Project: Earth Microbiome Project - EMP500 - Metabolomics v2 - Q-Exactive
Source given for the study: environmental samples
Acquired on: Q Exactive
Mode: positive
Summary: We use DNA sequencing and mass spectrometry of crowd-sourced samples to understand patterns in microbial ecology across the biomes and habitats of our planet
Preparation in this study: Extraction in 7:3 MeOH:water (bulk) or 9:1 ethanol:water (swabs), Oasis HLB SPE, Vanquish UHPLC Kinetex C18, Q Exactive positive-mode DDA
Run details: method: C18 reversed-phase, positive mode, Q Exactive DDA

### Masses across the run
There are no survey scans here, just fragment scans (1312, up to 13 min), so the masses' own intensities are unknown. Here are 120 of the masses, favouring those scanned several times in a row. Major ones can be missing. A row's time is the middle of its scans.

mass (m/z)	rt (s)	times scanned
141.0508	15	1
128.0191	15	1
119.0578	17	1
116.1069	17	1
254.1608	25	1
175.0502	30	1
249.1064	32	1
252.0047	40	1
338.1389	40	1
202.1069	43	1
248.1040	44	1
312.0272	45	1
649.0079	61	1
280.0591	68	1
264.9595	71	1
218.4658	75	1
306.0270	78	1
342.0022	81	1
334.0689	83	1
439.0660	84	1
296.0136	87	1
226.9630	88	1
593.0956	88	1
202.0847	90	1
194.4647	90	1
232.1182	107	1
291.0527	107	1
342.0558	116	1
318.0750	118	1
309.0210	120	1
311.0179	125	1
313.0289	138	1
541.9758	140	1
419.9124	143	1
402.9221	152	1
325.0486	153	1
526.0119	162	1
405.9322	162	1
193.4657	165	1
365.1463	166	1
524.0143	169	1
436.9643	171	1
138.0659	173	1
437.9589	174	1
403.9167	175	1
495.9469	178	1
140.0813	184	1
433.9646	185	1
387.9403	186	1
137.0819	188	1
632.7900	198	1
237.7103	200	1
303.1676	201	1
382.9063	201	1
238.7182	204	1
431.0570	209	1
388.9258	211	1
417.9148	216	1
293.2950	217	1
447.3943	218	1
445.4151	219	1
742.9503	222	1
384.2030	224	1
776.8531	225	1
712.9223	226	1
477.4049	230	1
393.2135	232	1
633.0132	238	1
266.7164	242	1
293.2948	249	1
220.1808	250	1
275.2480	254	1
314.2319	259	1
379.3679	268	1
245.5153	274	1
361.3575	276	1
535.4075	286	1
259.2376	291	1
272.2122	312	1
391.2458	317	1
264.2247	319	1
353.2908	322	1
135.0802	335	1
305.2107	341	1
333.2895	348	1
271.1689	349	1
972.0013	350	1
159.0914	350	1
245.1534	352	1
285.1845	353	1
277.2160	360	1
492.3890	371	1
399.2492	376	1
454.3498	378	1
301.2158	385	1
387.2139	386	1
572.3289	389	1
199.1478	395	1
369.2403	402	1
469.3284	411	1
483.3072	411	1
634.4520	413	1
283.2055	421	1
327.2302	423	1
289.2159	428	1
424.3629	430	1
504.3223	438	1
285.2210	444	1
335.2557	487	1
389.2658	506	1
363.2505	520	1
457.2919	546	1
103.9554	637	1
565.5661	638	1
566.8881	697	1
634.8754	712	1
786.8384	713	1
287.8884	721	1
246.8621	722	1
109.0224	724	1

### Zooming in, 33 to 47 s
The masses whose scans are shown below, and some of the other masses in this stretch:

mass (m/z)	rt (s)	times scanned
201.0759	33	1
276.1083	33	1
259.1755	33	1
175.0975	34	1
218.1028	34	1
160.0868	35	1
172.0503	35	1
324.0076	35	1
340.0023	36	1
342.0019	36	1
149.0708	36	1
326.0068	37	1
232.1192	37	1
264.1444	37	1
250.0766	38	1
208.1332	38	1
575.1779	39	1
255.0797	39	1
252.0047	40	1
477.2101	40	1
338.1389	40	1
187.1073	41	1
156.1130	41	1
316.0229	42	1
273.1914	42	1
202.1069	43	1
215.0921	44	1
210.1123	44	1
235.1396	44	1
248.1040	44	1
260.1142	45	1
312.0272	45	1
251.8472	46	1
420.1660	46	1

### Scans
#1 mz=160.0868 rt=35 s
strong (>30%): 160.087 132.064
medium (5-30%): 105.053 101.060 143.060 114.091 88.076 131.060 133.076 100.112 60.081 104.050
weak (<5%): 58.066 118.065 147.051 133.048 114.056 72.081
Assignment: Likely formula C9H9N3 ([M+H]+, ion C9H10N3+).

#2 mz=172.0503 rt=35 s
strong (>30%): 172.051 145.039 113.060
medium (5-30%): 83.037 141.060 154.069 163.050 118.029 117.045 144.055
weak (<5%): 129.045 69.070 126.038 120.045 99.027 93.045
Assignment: Ion formula C9H6N3O+; adduct and structure open. (p = 0.99).
Assigned peaks:
  117.045 C7H5N2+ loss of C2HNO
  118.029 C7H4NO+ loss of C2H2N2
  129.045 C8H5N2+ loss of HNCO
  144.055 C8H6N3+ loss of CO
  145.039 C8H5N2O+ loss of HCN
  172.051 C9H6N3O+ (precursor)

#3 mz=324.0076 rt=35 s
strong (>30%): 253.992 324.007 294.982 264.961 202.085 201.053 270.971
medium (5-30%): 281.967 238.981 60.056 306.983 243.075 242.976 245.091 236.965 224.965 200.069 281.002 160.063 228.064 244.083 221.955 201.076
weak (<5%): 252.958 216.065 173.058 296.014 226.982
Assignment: Likely formula C11H10BrN5O2 ([M+H]+, ion C11H11BrN5O2+). (p = 0.88).
Structure candidates for C11H10BrN5O2 [M+H]+, most likely first:
  0.26 10Z-Hymenialdisine, NC1=NC(=O)C(=C2CCNC(=O)c3[nH]c(Br)cc32)N1
  0.12 Nc1nc(O)c(C2=CCNC(=O)c3[nH]cc(Br)c32)[nH]1
  0.62 something else
Assigned peaks:
  201.053 C10H7N3O2+•
  201.076 C10H9N4O+
  202.085 C10H10N4O+•
  221.955 C9H5BrNO+
  224.965 C8H6BrN2O+ loss of C3H5N3O
  236.965 C9H6BrN2O+ loss of C2H5N3O
  238.981 C9H8BrN2O+ loss of C2H3N3O
  242.976 C8H8BrN2O2+ loss of C3H3N3
  244.083 C11H10N5O2+ loss of HBr
  245.091 C11H11N5O2+•
  253.992 C9H9BrN3O+ loss of C2H2N2O
  264.961 C10H6BrN2O2+ loss of CH5N3
  281.002 C10H10BrN4O+ loss of HNCO
  294.982 C10H8BrN4O2+ loss of CH3N
  296.014 C10H11BrN5O+ loss of CO
  324.007 C11H11BrN5O2+ (precursor)

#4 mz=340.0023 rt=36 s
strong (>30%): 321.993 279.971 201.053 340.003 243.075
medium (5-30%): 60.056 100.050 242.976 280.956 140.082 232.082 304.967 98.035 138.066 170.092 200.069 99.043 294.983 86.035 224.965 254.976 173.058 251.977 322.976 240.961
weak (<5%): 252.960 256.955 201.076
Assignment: Likely formula C11H10BrN5O3 ([M+H]+, ion C11H11BrN5O3+). (p = 0.98).
Assigned peaks:
  98.035 C3H4N3O+
  100.050 C3H6N3O+
  138.066 C6H8N3O+
  201.053 C10H7N3O2+•
  224.965 C8H6BrN2O+
  232.082 C10H10N5O2+
  240.961 C8H6BrN2O2+ loss of C3H5N3O
  242.976 C8H8BrN2O2+ loss of C3H3N3O
  243.075 C11H9N5O2+•
  251.977 C9H7BrN3O+ loss of C2H4N2O2
  252.960 C9H6BrN2O2+ loss of C2H5N3O
  254.976 C9H8BrN2O2+ loss of C2H3N3O
  256.955 C8H6BrN2O3+ loss of C3H5N3
  279.971 C10H7BrN3O2+ loss of CH4N2O
  280.956 C10H6BrN2O3+ loss of CH5N3
  294.983 C10H8BrN4O2+ loss of CH3NO
  304.967 C11H6BrN4O2+ loss of H2O + NH3
  321.993 C11H9BrN5O2+ loss of H2O
  340.003 C11H11BrN5O3+ (precursor)

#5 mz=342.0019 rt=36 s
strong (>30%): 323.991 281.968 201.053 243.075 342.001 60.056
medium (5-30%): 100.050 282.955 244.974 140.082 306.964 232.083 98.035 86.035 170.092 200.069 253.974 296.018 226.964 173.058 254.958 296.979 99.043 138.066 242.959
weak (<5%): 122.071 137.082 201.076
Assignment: Neutral losses: H2O to 323.991, H2O + NH3 to 306.964. By mass alone: 140.082 C6H10N3O+, 138.066 C6H8N3O+, 100.050 C3H6N3O+, 98.035 C3H4N3O+. Formula: undetermined. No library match.

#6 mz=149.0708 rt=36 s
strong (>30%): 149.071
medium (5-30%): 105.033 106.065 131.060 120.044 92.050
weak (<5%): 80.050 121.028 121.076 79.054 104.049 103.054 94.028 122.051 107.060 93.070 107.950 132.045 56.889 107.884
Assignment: Likely formula C8H8N2O ([M+H]+, ion C8H9N2O+). (p = 0.79).
Assigned peaks:
  79.054 C6H7+ loss of C2H2N2O
  80.050 C5H6N+ loss of C3H3NO
  92.050 C6H6N+ loss of C2H3NO
  93.070 C7H9+ loss of CN2O
  94.028 C5H4NO+ loss of C3H5N
  104.049 C7H6N+ loss of CH3NO
  105.033 C7H5O+ loss of CH4N2
  106.065 C7H8N+ loss of HNCO
  107.060 C6H7N2+ loss of C2H2O
  120.044 C7H6NO+ loss of CH3N
  121.076 C7H9N2+ loss of CO
  131.060 C8H7N2+ loss of H2O
  132.045 C8H6NO+ loss of NH3
  149.071 C8H9N2O+ (precursor)

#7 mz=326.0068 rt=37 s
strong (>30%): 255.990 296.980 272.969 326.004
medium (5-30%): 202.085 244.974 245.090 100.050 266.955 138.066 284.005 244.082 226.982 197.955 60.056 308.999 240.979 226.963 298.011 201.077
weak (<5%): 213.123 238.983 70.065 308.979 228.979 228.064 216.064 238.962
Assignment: By mass alone: 100.050 C3H6N3O+. Formula candidates: C11H8N3O7S+, score 0.35. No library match.

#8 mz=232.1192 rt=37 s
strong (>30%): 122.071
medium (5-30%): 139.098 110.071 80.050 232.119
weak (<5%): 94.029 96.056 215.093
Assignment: Ion formula C11H14N5O+; adduct and structure open. (p = 1.00). Likely class: Carboxylic acids and derivatives.
Assigned peaks:
  80.050 C5H6N+
  110.071 C5H8N3+
  122.071 C6H8N3+
  139.098 C6H11N4+ loss of C5H3NO
  232.119 C11H14N5O+ (precursor)

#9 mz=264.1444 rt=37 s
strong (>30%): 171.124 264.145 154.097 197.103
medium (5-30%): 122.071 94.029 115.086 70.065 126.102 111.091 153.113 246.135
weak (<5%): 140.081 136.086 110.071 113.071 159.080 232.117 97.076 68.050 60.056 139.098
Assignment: Likely formula C12H17N5O2 ([M+H]+, ion C12H18N5O2+). (p = 0.74).
Assigned peaks:
  70.065 C4H8N+
  94.029 C5H4NO+
  111.091 C6H11N2+
  115.086 C5H11N2O+
  122.071 C6H8N3+
  126.102 C6H12N3+
  140.081 C6H10N3O+
  153.113 C7H13N4+
  154.097 C7H12N3O+
  171.124 C7H15N4O+ loss of C5H3NO
  197.103 C8H13N4O2+ loss of C4H5N
  246.135 C12H16N5O+ loss of H2O
  264.145 C12H18N5O2+ (precursor)

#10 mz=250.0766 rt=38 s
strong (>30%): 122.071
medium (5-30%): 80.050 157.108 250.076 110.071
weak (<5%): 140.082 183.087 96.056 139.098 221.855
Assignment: By mass alone: 122.071 C6H8N3+, 110.071 C5H8N3+. Formula: undetermined. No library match.

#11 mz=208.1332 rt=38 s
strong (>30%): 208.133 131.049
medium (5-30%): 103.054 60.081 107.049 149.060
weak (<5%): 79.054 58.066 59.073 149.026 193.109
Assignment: Ion formula C12H18NO2+; adduct and structure open. (p = 1.00).
Assigned peaks:
  58.066 C3H8N+
  60.081 C3H10N+
  79.054 C6H7+
  103.054 C8H7+
  107.049 C7H7O+
  131.049 C9H7O+
  149.060 C9H9O2+ loss of C3H9N
  208.133 C12H18NO2+ (precursor)

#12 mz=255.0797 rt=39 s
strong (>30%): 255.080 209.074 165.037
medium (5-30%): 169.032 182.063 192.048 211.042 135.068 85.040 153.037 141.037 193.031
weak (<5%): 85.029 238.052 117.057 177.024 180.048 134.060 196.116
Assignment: Likely formula C11H14N2O3S ([M+H]+, ion C11H15N2O3S+). (p = 0.98). Likely class: Carboxylic acids and derivatives.
Structure candidates for C11H14N2O3S [M+H]+, most likely first:
  0.11 CSc1cc(CC(N=CN)C(=O)O)ccc1O (in silico)
  0.89 something else
Assigned peaks:
  85.029 C4H5O2+
  85.040 C3H5N2O+
  135.068 C8H9NO+•
  141.037 C7H9OS+
  153.037 C8H9OS+
  165.037 C9H9OS+ loss of C2H6N2O2
  169.032 C8H9O2S+ loss of C3H6N2O
  182.063 C9H12NOS+ loss of C2H3NO2
  192.048 C10H10NOS+ loss of CH5NO2
  193.031 C10H9O2S+ loss of CH6N2O
  209.074 C10H13N2OS+ loss of CH2O2
  211.042 C10H11O3S+ loss of CH4N2
  238.052 C11H12NO3S+ loss of NH3
  255.080 C11H15N2O3S+ (precursor)

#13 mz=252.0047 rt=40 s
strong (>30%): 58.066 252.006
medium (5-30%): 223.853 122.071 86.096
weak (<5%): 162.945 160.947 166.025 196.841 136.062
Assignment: Formula: undetermined. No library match.

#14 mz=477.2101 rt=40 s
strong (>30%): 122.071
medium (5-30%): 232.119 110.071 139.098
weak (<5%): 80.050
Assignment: By mass alone: 139.098 C6H11N4+, 122.071 C6H8N3+, 110.071 C5H8N3+. Possible markers: 110.071 (histidine immonium). Formula: undetermined. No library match.

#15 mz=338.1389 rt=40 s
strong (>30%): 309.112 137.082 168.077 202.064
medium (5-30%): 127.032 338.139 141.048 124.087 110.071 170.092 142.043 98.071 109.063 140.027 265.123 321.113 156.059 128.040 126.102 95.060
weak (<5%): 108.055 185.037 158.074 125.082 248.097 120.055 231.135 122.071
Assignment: By mass alone: 170.092 C7H12N3O2+, 168.077 C7H10N3O2+, 137.082 C6H9N4+, 126.102 C6H12N3+, 124.087 C6H10N3+, 110.071 C5H8N3+, 98.071 C4H8N3+, 95.060 C5H7N2+. Possible markers: 110.071 (histidine immonium). Formula: undetermined. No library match.

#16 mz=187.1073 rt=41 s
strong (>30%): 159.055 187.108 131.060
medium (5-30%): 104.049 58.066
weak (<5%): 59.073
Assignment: Best ion formula, uncertain: C8H15N2O3+. A better scan would help confirm this.

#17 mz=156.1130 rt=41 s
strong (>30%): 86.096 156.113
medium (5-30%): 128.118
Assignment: Likely formula C7H13N3O ([M+H]+, ion C7H14N3O+). (p = 0.98).
Structure candidates for C7H13N3O [M+H]+, most likely first:
  0.15 2-amino-4-butyl-1,4-dihydroimidazol-5-one, CCCCC1N=C(N)NC1=O
  0.10 2-amino-4,4-diethyl-1H-imidazol-5-one, CCC1(CC)N=C(N)NC1=O
  0.05 2-amino-4-(2-methylpropyl)-1,4-dihydroimidazol-5-one, CC(C)CC1N=C(N)NC1=O
  0.70 something else
Assigned peaks:
  86.096 C5H12N+ loss of C2H2N2O
  128.118 C6H14N3+ loss of CO
  156.113 C7H14N3O+ (precursor)

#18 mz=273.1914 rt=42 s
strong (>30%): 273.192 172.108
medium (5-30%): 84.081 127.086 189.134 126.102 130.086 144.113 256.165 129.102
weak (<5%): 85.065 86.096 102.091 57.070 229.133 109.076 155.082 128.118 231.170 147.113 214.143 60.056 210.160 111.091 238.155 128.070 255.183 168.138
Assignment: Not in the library, but it fragments like Arg-C5:0 (CCCCC(=O)NC(CCCNC(=N)N)C(=O)O) offset by +14.0157 = +CH2. Formula C12H24N4O3, [M+H]+. Most simply one more CH2 (methylated form or homolog), position undetermined. The scaffold is a hypothesis.
Assigned peaks:
  57.070 C4H9+
  84.081 C5H10N+
  85.065 C5H9O+
  86.096 C5H12N+
  102.091 C5H12NO+
  109.076 C6H9N2+
  111.091 C6H11N2+
  126.102 C6H12N3+
  127.086 C6H11N2O+
  128.070 C6H10NO2+
  128.118 C6H14N3+
  129.102 C6H13N2O+
  130.086 C6H12NO2+
  144.113 C6H14N3O+
  147.113 C6H15N2O2+
  155.082 C7H11N2O2+
  168.138 C10H18NO+
  172.108 C7H14N3O2+
  189.134 C7H17N4O2+ loss of C5H8O
  210.160 C11H20N3O+ loss of CH5NO2
  214.143 C11H20NO3+ loss of CH5N3
  256.165 C12H22N3O3+ loss of NH3
  273.192 C12H25N4O3+ (precursor)

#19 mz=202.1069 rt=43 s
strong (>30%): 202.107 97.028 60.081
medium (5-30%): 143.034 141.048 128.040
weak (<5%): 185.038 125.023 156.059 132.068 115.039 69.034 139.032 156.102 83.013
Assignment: Ion formula C9H16NO4+; adduct and structure open. (p = 0.99).
Structure candidates, most likely first:
  0.18 [(2R,3R)-2,3-dicarboxycyclopropyl]methyl-trimethylazanium, C[N+](C)(C)CC1C(C(=O)[O-])C1C(=O)O as [M+H]+
  0.04 C[N+](C)(C)CCC(=CC(=O)O)C(=O)O as [M]+ (in silico)
  0.78 something else
Assigned peaks:
  60.081 C3H10N+
  69.034 C4H5O+
  97.028 C5H5O2+
  115.039 C5H7O3+ loss of C4H9NO
  125.023 C6H5O3+
  143.034 C6H7O4+ loss of C3H9N
  202.107 C9H16NO4+ (precursor)

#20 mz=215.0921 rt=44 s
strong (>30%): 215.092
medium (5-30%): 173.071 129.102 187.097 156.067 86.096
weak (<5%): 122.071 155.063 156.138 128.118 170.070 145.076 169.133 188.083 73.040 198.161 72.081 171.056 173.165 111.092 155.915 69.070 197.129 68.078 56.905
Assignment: Neutral losses: CO to 187.097, CH3NO to 170.070. By mass alone: 145.076 C9H9N2+, 122.071 C6H8N3+, 111.092 C6H11N2+, 73.040 C2H5N2O+, 72.081 C4H10N+. Formula: undetermined. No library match.

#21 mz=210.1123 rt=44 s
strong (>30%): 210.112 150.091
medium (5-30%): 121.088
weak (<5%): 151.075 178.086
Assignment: Likely formula C11H15NO3 ([M+H]+, ion C11H16NO3+). (p = 0.94).
Assigned peaks:
  121.088 C8H11N+•
  150.091 C9H12NO+ loss of C2H4O2
  210.112 C11H16NO3+ (precursor)

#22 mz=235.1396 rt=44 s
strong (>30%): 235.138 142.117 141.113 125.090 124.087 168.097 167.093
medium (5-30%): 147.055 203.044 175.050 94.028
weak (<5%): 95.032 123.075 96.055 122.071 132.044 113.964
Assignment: By mass alone: 141.113 C6H13N4+. Formula: undetermined. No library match.

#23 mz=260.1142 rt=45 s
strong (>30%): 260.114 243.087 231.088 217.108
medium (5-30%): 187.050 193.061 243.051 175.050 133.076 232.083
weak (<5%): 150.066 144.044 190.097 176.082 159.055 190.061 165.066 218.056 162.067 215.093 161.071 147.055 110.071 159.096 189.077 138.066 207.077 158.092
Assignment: Best ion formula, uncertain: C12H14N5O2+. (p = 0.63).
Assigned peaks:
  110.071 C5H8N3+
  133.076 C8H9N2+
  138.066 C6H8N3O+
  144.044 C9H6NO+
  147.055 C8H7N2O+
  150.066 C7H8N3O+
  159.055 C9H7N2O+
  161.071 C9H9N2O+ loss of C3H5N3O
  162.067 C8H8N3O+ loss of C4H6N2O
  165.066 C8H9N2O2+ loss of C4H5N3
  175.050 C9H7N2O2+ loss of C3H7N3
  176.082 C9H10N3O+ loss of C3H4N2O
  187.050 C10H7N2O2+ loss of C2H7N3
  189.077 C9H9N4O+ loss of C3H5NO
  190.061 C9H8N3O2+ loss of C3H6N2
  190.097 C10H12N3O+ loss of C2H2N2O
  215.093 C11H11N4O+ loss of CH3NO
  217.108 C11H13N4O+ loss of HNCO
  231.088 C11H11N4O2+ loss of CH3N
  232.083 C10H10N5O2+ loss of C2H4
  243.087 C12H11N4O2+ loss of NH3
  260.114 C12H14N5O2+ (precursor)

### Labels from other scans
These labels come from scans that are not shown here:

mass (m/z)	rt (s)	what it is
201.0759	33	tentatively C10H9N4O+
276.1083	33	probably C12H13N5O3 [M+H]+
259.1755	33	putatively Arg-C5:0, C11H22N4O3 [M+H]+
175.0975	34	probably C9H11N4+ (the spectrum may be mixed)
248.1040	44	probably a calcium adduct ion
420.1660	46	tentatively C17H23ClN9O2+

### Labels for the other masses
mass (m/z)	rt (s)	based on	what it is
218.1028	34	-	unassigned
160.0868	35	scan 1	probably C9H9N3 [M+H]+
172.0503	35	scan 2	C9H6N3O+
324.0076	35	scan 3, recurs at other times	probably C11H10BrN5O2 [M+H]+ (perhaps background, or a peak's tail)
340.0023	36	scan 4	probably C11H10BrN5O3 [M+H]+
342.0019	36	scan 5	unassigned
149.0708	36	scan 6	probably C8H8N2O [M+H]+
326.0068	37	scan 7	unassigned
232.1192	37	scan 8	C11H14N5O+
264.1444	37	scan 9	probably C12H17N5O2 [M+H]+
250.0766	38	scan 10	unassigned
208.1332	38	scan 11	C12H18NO2+
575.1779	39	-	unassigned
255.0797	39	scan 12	probably C11H14N2O3S [M+H]+
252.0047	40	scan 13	unassigned
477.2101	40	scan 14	unassigned
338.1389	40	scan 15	unassigned
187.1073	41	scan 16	tentatively C8H15N2O3+
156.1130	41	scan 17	probably C7H13N3O [M+H]+
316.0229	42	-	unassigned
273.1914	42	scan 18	probably C12H24N4O3 [M+H]+
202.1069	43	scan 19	C9H16NO4+
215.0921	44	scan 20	unassigned
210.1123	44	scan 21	probably C11H15NO3 [M+H]+
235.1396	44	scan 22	unassigned
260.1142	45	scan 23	tentatively C12H14N5O2+
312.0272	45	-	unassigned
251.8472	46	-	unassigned